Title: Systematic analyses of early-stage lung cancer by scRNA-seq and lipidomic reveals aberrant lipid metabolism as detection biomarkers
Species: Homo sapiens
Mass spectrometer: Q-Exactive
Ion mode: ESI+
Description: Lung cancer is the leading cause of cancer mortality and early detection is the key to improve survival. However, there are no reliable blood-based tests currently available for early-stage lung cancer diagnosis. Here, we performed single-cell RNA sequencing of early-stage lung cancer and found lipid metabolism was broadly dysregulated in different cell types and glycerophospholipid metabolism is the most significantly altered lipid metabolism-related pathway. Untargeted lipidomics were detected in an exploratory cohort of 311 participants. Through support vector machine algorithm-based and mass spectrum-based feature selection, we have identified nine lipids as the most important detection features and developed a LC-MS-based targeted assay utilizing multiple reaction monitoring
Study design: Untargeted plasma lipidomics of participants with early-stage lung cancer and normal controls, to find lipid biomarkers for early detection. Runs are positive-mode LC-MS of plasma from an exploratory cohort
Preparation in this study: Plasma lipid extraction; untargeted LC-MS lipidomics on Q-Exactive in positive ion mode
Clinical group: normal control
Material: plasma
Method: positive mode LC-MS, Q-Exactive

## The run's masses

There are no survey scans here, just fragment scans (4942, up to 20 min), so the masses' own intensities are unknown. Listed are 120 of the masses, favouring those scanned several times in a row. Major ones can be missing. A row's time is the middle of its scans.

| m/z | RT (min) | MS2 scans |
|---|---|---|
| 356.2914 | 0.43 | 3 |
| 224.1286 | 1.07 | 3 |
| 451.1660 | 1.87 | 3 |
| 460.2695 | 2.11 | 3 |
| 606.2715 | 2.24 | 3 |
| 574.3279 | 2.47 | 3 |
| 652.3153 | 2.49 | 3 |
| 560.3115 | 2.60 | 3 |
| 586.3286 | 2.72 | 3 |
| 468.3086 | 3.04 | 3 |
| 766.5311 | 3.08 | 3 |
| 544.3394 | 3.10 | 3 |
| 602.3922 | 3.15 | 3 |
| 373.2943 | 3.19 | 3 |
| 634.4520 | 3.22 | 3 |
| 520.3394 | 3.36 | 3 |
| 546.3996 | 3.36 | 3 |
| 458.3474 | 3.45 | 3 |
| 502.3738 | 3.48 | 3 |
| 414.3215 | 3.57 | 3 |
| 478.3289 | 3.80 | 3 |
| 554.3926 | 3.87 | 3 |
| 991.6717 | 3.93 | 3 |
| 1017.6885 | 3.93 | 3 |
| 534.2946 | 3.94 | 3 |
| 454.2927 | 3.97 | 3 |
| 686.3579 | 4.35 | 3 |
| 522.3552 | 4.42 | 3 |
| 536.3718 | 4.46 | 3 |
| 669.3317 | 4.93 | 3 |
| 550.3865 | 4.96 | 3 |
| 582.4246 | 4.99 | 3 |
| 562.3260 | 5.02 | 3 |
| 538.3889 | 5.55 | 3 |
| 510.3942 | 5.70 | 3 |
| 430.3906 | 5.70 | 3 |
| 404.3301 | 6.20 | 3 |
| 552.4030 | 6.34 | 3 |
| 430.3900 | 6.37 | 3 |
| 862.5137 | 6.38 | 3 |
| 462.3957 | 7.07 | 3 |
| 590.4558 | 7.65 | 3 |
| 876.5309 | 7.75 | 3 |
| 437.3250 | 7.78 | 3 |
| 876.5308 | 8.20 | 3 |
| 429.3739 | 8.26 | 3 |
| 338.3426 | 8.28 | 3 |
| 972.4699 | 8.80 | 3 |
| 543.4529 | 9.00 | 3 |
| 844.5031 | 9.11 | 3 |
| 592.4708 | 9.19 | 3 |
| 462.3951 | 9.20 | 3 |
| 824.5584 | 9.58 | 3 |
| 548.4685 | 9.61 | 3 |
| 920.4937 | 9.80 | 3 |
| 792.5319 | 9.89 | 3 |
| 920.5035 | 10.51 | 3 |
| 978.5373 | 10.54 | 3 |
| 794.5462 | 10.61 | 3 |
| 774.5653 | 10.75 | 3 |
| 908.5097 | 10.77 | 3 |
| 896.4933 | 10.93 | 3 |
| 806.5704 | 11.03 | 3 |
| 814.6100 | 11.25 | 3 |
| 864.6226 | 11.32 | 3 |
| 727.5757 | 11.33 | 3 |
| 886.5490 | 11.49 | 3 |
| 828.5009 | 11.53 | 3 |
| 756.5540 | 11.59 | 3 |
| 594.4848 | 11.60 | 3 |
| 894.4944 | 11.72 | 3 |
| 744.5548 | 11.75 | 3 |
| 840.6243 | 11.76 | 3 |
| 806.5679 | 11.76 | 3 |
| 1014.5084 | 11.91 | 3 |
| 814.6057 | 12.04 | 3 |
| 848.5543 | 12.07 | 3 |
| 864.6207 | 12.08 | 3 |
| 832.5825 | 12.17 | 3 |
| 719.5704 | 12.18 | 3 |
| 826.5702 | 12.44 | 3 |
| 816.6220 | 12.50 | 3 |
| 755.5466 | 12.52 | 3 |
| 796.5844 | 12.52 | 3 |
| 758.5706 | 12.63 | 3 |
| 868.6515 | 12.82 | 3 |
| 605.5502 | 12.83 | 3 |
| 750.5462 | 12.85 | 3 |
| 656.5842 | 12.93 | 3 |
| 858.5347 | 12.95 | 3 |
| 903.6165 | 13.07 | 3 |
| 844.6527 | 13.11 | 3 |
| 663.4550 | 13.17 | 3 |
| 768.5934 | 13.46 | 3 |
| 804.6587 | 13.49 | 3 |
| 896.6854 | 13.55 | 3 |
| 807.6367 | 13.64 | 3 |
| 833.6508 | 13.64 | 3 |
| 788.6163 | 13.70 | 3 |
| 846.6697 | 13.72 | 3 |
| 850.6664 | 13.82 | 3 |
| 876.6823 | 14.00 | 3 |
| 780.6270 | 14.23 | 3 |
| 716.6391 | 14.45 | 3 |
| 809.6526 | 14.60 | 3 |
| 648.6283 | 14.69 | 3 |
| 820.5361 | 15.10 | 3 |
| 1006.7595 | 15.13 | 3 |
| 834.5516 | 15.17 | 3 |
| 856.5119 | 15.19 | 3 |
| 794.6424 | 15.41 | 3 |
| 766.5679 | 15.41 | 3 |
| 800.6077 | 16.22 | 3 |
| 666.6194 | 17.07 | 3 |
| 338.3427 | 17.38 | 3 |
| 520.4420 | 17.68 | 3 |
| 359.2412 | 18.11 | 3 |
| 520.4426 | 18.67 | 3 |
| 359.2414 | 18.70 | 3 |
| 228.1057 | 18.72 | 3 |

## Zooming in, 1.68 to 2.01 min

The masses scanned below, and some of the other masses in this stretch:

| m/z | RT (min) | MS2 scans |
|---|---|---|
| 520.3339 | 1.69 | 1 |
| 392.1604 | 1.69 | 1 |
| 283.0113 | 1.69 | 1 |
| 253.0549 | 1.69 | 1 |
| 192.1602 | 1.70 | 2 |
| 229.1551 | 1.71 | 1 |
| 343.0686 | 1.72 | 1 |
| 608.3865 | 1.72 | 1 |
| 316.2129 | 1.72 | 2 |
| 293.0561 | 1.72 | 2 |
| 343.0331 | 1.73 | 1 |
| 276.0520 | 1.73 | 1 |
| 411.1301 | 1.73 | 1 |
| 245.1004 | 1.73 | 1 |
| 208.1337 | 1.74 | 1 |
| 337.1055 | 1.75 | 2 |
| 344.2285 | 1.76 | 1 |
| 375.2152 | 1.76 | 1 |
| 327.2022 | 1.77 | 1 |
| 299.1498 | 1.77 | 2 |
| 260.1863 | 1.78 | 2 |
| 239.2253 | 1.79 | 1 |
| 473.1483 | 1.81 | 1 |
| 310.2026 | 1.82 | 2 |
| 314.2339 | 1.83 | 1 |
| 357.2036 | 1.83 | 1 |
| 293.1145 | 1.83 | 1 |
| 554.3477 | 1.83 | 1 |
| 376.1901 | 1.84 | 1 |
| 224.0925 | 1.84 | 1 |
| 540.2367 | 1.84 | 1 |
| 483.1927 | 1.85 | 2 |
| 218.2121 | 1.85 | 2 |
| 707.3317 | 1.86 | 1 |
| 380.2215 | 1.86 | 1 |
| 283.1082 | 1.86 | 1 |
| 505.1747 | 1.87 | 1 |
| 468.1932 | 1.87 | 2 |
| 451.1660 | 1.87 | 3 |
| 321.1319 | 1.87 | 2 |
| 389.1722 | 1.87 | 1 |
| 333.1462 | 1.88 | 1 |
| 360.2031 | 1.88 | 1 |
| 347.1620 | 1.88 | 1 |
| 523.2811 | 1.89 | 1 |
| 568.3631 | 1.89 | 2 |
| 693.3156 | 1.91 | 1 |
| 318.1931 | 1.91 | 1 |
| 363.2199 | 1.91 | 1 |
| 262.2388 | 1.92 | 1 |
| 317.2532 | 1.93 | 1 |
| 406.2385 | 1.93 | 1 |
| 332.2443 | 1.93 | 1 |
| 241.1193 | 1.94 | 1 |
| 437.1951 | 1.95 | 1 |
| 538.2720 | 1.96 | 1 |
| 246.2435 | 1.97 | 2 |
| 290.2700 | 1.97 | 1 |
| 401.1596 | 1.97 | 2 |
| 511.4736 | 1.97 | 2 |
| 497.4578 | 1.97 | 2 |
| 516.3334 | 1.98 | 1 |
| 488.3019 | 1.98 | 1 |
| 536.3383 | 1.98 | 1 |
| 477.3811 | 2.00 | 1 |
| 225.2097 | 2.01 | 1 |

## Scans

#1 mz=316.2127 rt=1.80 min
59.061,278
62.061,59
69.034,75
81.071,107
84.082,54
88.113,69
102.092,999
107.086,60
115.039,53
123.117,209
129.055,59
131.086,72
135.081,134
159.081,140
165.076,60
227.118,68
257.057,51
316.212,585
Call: Ion formula probably C16H30NO5+. This scan alone may not settle the call.
Peaks:
- 316.212 C16H30NO5+ precursor
- 165.076 C6H13O5+ loss of C10H17N
- 159.081 C11H11O+
- 135.081 C9H11O+
- 131.086 C10H11+
- 129.055 C6H9O3+ loss of C10H21NO2
- 123.117 C9H15+ loss of C7H15NO5
- 115.039 C5H7O3+
- 107.086 C8H11+
- 102.092 C5H12NO+
- 88.113 C5H14N+
- 84.082 C5H10N+
- 81.071 C6H9+
- 69.034 C4H5O+
- 62.061 C2H8NO+

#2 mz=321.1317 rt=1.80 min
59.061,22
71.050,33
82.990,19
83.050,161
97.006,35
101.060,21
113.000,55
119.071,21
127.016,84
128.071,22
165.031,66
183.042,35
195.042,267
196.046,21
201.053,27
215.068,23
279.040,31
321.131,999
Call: Fragments with one fitting formula: 119.071 C5H11O3+, 59.061 C2H7N2+. No confident formula. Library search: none.

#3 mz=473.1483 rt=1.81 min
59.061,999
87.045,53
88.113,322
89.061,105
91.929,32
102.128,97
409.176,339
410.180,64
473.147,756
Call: Ion formula probably C24H25O10+. This spectrum alone may not be enough to confirm it. Some main peaks are unassigned, so the spectrum may be mixed.

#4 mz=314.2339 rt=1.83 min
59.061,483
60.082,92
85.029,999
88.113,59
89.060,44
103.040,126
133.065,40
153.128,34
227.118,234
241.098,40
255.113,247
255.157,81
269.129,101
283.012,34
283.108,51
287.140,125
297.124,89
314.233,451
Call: Ion formula C17H32NO4+; adduct and structure open.

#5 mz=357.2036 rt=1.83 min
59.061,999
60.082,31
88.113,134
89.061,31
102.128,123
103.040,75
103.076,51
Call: Ion formula probably C22H29O4+. Another ion of the same compound would help confirm this. Some main peaks are unassigned, so the spectrum may be mixed.

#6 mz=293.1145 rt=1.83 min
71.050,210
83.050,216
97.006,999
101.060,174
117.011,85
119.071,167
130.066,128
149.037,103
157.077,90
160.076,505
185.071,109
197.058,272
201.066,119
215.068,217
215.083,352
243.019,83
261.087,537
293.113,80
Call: Probably not a sample metabolite as such: calcium adduct ion, CaC11H22N2O3Na+.

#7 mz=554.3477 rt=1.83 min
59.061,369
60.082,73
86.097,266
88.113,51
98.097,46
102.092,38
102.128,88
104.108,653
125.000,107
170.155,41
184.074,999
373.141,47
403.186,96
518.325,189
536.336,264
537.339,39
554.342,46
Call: A weak lead: PC 18:0;O, C26H52NO9P, [M+H]+.
Peaks:
- 554.342 C26H53NO9P+ precursor
- 536.336 C26H51NO8P+ loss of H2O
- 518.325 C26H49NO7P+ loss of 2 H2O
- 170.155 C10H20NO+
- 125.000 C2H6O4P+
- 104.108 C5H14NO+
- 102.128 C6H16N+
- 98.097 C6H12N+
- 88.113 C5H14N+
- 86.097 C5H12N+
- 60.082 C3H10N+

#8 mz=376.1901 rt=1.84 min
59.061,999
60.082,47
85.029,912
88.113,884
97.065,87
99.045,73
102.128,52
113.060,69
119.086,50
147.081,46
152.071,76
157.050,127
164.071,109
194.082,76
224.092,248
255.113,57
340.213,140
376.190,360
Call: Mass differences fit HCl to 340.213. Fragments with one fitting formula: 102.128 C6H16N+, 88.113 C5H14N+, 85.029 C4H5O2+, 59.061 C2H7N2+. Commonly read as 85.029 (the acylcarnitine marker), though other structures fit. No confident formula. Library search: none.

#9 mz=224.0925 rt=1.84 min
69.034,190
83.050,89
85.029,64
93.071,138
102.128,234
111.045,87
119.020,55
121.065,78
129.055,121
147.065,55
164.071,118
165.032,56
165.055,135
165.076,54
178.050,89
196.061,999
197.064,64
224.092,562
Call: Ion formula probably C11H14NO4+.
Peaks:
- 224.092 C11H14NO4+ precursor
- 196.061 C9H10NO4+ loss of C2H4
- 178.050 C9H8NO3+ loss of C2H6O
- 165.055 C9H9O3+ loss of C2H5NO
- 164.071 C9H10NO2+ loss of C2H4O2
- 147.065 C6H11O4+ loss of C5H3N
- 129.055 C6H9O3+ loss of C5H5NO
- 121.065 C8H9O+ loss of C3H5NO3
- 111.045 C6H7O2+ loss of C5H7NO2
- 93.071 C7H9+ loss of C4H5NO4
- 85.029 C4H5O2+ loss of C7H9NO2
- 83.050 C5H7O+ loss of C6H7NO3
- 69.034 C4H5O+ loss of C7H9NO3

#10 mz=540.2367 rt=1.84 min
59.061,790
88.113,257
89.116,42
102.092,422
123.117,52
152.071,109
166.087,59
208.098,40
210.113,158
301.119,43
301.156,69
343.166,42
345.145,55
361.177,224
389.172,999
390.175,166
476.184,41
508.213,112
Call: Mass differences fit CH4O to 508.213. Fragments with one fitting formula: 88.113 C5H14N+, 59.061 C2H7N2+. No confident formula. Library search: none.

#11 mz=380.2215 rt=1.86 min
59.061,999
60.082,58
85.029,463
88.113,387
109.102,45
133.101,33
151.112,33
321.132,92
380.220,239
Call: Fragments with one fitting formula: 88.113 C5H14N+, 85.029 C4H5O2+, 60.082 C3H10N+, 59.061 C2H7N2+. Commonly read as 85.029 (the acylcarnitine marker), though other structures fit. No confident formula. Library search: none.

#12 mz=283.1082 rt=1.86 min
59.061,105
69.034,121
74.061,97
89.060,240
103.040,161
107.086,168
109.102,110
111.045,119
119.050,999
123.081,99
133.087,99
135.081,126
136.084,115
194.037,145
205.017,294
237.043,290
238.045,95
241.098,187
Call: Ion C16H15N2O3+, likely [M+H]+ of C16H14N2O3; structure open. This scan alone may not settle the call.
Peaks:
- 241.098 C14H13N2O2+ loss of C2H2O
- 135.081 C9H11O+ loss of C7H4N2O2
- 123.081 C8H11O+ loss of C8H4N2O2
- 119.050 C8H7O+ loss of C8H8N2O2
- 111.045 C6H7O2+ loss of C10H8N2O
- 107.086 C8H11+ loss of C8H4N2O3
- 103.040 C4H7O3+ loss of C12H8N2
- 74.061 C3H8NO+
- 69.034 C4H5O+
- 59.061 C2H7N2+

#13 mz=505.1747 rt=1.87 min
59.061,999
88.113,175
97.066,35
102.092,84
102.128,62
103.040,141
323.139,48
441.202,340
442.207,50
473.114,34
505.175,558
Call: Fragments with one fitting formula: 103.040 C4H7O3+, 102.128 C6H16N+, 88.113 C5H14N+, 59.061 C2H7N2+. No confident formula. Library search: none.

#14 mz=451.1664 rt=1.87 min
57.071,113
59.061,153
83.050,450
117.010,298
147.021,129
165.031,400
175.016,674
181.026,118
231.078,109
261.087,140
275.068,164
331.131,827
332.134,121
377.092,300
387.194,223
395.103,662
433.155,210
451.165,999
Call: Ion formula probably C19H33O8P2+.
Peaks:
- 451.165 C19H33O8P2+ precursor
- 433.155 C19H31O7P2+ loss of H2O
- 395.103 C15H25O8P2+ loss of C4H8
- 377.092 C15H23O7P2+ loss of C4H10O
- 231.078 C10H16O4P+
- 181.026 C5H10O5P+
- 175.016 C6H8O4P+
- 165.031 C5H10O4P+
- 147.021 C5H8O3P+
- 83.050 C5H7O+
- 57.071 C4H9+

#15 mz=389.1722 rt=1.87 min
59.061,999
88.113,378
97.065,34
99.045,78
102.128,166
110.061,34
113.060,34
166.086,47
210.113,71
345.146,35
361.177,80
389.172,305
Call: Fragments with one fitting formula: 102.128 C6H16N+, 88.113 C5H14N+, 59.061 C2H7N2+. Tentative formulas, best first: C20H25N2O6+, score 0.45. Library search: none.

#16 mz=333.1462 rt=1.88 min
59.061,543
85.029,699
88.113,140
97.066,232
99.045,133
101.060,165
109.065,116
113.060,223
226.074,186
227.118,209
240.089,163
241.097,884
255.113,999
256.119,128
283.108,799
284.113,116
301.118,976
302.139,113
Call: Ion C17H21N2O5+, likely [M+H]+ of C17H20N2O5; structure open. This scan alone may not settle the call.
Peaks:
- 301.118 C16H17N2O4+ loss of CH4O
- 283.108 C16H15N2O3+
- 255.113 C15H15N2O2+ loss of C2H6O3
- 241.097 C14H13N2O2+ loss of C3H8O3
- 240.089 C11H14NO5+ loss of C6H7N
- 227.118 C14H15N2O+ loss of C3H6O4
- 226.074 C10H12NO5+ loss of C7H9N
- 113.060 C6H9O2+
- 109.065 C7H9O+
- 101.060 C5H9O2+
- 99.045 C5H7O2+
- 97.066 C6H9O+
- 88.113 C5H14N+
- 85.029 C4H5O2+
- 59.061 C2H7N2+

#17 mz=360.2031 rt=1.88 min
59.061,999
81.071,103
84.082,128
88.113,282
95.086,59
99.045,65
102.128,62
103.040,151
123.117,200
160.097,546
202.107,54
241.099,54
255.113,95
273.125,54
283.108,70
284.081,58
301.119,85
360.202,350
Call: Fragments with one fitting formula: 103.040 C4H7O3+, 102.128 C6H16N+, 95.086 C7H11+, 88.113 C5H14N+, 84.082 C5H10N+, 81.071 C6H9+, 59.061 C2H7N2+. Tentative formulas, best first: C18H26N5O3+, score 0.10. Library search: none.

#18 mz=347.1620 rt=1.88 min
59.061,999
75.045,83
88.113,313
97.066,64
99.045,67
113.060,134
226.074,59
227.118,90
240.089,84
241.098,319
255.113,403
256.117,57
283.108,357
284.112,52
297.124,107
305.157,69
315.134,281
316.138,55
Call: Ion C18H23N2O5+, likely [M+H]+ of C18H22N2O5; structure open. This scan alone may not settle the call.
Peaks:
- 315.134 C17H19N2O4+ loss of CH4O
- 297.124 C17H17N2O3+
- 283.108 C16H15N2O3+
- 255.113 C15H15N2O2+ loss of C3H8O3
- 241.098 C14H13N2O2+ loss of C4H10O3
- 240.089 C11H14NO5+ loss of C7H9N
- 227.118 C14H15N2O+ loss of C4H8O4
- 113.060 C6H9O2+
- 99.045 C5H7O2+
- 97.066 C6H9O+
- 88.113 C5H14N+
- 75.045 C3H7O2+
- 59.061 C2H7N2+

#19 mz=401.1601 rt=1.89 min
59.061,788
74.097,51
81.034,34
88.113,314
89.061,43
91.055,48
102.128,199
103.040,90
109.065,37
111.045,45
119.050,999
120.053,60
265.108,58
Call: Ion C22H25O7+, likely [M+H]+ of C22H24O7; structure open. Some main peaks are unassigned, so the spectrum may be mixed.

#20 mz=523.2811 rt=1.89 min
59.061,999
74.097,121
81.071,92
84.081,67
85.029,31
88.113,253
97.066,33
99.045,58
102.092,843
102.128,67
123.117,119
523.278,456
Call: Fragments with one fitting formula: 102.128 C6H16N+, 88.113 C5H14N+, 84.081 C5H10N+, 81.071 C6H9+, 74.097 C4H12N+, 59.061 C2H7N2+. No confident formula. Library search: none.

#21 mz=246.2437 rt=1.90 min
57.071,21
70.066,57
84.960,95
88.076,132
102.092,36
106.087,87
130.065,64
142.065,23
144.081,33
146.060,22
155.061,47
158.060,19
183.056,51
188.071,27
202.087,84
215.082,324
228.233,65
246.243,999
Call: Ion formula C14H32NO2+; adduct and structure open. This scan alone may not settle the call.

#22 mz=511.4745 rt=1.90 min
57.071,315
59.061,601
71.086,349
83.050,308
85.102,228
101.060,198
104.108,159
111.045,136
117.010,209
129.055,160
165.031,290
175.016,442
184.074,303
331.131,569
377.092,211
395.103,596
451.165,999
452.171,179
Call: Fragments with one fitting formula: 104.108 C5H14NO+, 85.102 C6H13+, 71.086 C5H11+, 59.061 C2H7N2+, 57.071 C4H9+. Commonly read as 104.108 (choline), though other structures fit. No confident formula. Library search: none.

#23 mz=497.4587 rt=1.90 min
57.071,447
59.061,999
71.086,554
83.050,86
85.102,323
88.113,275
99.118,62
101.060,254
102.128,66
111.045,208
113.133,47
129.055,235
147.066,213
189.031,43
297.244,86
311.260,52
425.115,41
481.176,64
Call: Ion formula C31H61O4+; adduct and structure open. Likely class: Fatty Acyls.
Peaks:
- 311.260 C19H35O3+ loss of C12H26O
- 297.244 C18H33O3+
- 147.066 C6H11O4+
- 129.055 C6H9O3+
- 113.133 C8H17+
- 111.045 C6H7O2+
- 101.060 C5H9O2+
- 99.118 C7H15+
- 85.102 C6H13+
- 83.050 C5H7O+
- 71.086 C5H11+
- 57.071 C4H9+

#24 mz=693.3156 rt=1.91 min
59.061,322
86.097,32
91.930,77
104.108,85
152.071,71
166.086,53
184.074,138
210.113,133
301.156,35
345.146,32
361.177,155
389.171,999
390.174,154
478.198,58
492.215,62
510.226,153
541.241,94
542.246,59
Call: Appears at about the same time as scan 18, and together they fit one molecule, C18H22N2O5, as [M+H]+ there and [2M+H]+ here. From this scan alone: Fragments with one fitting formula: 104.108 C5H14NO+, 59.061 C2H7N2+. No confident formula. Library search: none.

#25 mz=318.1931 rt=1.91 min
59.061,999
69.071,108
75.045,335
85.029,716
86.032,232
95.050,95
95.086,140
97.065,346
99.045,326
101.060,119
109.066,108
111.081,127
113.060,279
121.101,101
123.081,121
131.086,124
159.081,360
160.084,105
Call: [M+H]+ of CAR 8:1;O2, C15H27NO6 (rule-based lipid annotation).
Peaks:
- 159.081 C11H11O+
- 131.086 C10H11+
- 123.081 C8H11O+ loss of C7H17NO5
- 121.101 C9H13+ loss of C6H15NO6
- 113.060 C6H9O2+
- 111.081 C7H11O+
- 109.066 C7H9O+
- 101.060 C5H9O2+
- 99.045 C5H7O2+
- 97.065 C6H9O+
- 95.086 C7H11+
- 95.050 C6H7O+
- 85.029 C4H5O2+
- 75.045 C3H7O2+
- 69.071 C5H9+

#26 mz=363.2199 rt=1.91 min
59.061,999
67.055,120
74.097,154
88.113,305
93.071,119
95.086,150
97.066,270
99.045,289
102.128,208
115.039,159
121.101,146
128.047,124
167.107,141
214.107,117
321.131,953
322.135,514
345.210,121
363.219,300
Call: Ion formula probably C21H31O5+. Some main peaks are unassigned, so the spectrum may be mixed.

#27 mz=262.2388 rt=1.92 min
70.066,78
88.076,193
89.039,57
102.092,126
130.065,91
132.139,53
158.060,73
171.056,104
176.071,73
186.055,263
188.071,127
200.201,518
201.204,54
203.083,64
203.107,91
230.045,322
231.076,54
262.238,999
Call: Ion formula probably C14H32NO3+. This scan alone may not settle the call.

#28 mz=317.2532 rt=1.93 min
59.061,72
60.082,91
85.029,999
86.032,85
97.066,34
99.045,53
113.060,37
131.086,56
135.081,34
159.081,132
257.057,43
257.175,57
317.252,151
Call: Ion formula probably C17H34NO4+. The selected precursor is its M+1 isotope peak.

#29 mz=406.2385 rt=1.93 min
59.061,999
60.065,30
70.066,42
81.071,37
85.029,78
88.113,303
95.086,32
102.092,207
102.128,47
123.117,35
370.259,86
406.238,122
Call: Fragments with one fitting formula: 88.113 C5H14N+, 85.029 C4H5O2+, 59.061 C2H7N2+. No confident formula. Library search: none.

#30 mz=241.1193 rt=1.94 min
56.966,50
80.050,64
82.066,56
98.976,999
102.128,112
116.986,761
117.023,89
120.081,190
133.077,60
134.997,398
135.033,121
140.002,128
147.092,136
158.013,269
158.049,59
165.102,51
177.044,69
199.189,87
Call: Probably not a sample metabolite as such: calcium adduct ion, CaC5H21N4O4+.

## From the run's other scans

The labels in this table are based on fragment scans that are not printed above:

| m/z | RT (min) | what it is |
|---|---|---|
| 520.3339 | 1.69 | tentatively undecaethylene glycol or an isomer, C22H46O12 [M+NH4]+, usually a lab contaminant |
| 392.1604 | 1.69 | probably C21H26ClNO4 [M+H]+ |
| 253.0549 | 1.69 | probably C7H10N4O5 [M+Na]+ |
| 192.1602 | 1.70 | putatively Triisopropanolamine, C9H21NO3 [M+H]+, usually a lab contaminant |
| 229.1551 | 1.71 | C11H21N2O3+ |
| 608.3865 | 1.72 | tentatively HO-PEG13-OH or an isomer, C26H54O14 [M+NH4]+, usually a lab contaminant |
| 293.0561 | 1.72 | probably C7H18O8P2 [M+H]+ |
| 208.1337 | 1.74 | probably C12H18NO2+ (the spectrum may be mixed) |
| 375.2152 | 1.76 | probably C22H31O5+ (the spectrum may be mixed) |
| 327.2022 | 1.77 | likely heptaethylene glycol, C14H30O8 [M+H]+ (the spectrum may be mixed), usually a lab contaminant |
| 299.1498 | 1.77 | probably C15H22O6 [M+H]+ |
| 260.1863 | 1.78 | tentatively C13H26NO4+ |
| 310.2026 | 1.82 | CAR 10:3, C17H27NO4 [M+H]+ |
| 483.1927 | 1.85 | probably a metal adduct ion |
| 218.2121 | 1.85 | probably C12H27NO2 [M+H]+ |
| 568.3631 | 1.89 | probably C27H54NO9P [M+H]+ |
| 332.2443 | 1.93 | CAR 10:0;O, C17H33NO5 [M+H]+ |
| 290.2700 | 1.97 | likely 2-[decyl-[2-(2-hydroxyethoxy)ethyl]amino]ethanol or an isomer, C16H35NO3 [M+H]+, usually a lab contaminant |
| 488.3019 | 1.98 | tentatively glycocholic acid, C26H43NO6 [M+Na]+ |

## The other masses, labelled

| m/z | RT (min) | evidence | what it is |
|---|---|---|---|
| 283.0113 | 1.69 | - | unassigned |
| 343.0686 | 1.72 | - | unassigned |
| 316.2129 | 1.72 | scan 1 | tentatively C16H30NO5+ |
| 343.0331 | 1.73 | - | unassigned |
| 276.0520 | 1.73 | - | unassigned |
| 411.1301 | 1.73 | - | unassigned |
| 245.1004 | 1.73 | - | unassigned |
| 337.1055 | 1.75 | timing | probably [M+K]+ of the molecule that gives 299.1498 (C15H22O6) |
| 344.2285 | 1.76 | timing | probably [M+NH4]+ of the molecule that gives 327.2022 (likely heptaethylene glycol), usually a lab contaminant |
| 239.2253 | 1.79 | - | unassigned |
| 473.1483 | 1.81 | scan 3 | tentatively C24H25O10+ (the spectrum may be mixed) |
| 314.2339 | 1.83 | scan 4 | probably C17H32NO4+ |
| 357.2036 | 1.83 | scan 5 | tentatively C22H29O4+ (the spectrum may be mixed) |
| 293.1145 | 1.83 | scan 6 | probably a calcium adduct ion |
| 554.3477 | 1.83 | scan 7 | tentatively PC 18:0;O, C26H52NO9P [M+H]+ |
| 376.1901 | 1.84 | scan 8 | unassigned |
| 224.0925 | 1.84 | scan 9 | tentatively C11H14NO4+ |
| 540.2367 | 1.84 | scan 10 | unassigned |
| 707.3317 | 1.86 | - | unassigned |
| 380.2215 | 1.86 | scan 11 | unassigned |
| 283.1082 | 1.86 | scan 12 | probably C16H14N2O3 [M+H]+ |
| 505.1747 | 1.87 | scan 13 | unassigned |
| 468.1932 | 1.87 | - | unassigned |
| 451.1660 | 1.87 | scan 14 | tentatively C19H33O8P2+ |
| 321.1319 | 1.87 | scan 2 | unassigned |
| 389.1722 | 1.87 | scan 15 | unassigned |
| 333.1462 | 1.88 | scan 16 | probably C17H20N2O5 [M+H]+ |
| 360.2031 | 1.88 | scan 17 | unassigned |
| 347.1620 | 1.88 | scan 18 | probably C18H22N2O5 [M+H]+ |
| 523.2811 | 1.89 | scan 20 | unassigned |
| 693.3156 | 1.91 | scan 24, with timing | probably [2M+H]+ of the molecule that gives 347.1620 (C18H22N2O5) |
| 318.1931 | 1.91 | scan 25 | CAR 8:1;O2, C15H27NO6 [M+H]+ |
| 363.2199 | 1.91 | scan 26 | tentatively C21H31O5+ (the spectrum may be mixed) |
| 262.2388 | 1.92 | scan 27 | tentatively C14H32NO3+ |
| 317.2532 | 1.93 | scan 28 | perhaps an isotope peak of C17H34NO4+ |
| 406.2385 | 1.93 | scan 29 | unassigned |
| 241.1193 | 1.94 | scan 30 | probably a calcium adduct ion |
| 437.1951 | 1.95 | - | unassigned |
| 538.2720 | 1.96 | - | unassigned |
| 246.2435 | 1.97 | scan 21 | probably C14H32NO2+ |
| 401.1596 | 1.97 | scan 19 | probably C22H24O7 [M+H]+ (the spectrum may be mixed) |
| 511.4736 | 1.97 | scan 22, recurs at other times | unassigned (perhaps background, or a peak's tail) |
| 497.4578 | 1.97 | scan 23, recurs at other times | C31H61O4+ (perhaps background, or a peak's tail) |
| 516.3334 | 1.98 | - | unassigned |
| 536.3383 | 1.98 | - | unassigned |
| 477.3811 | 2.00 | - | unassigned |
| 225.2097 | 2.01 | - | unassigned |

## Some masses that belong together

- At 1.77 min, 2 masses probably come from one molecule, likely heptaethylene glycol (C14H30O8), usually a lab contaminant: 327.2022 [M+H]+ and 344.2285 [M+NH4]+.
- At 1.77 min, 2 masses probably come from one molecule, C15H22O6: 299.1498 [M+H]+ and 337.1055 [M+K]+.
- At 1.88 min, 2 masses probably come from one molecule, C18H22N2O5: 347.1620 [M+H]+ and 693.3156 [2M+H]+.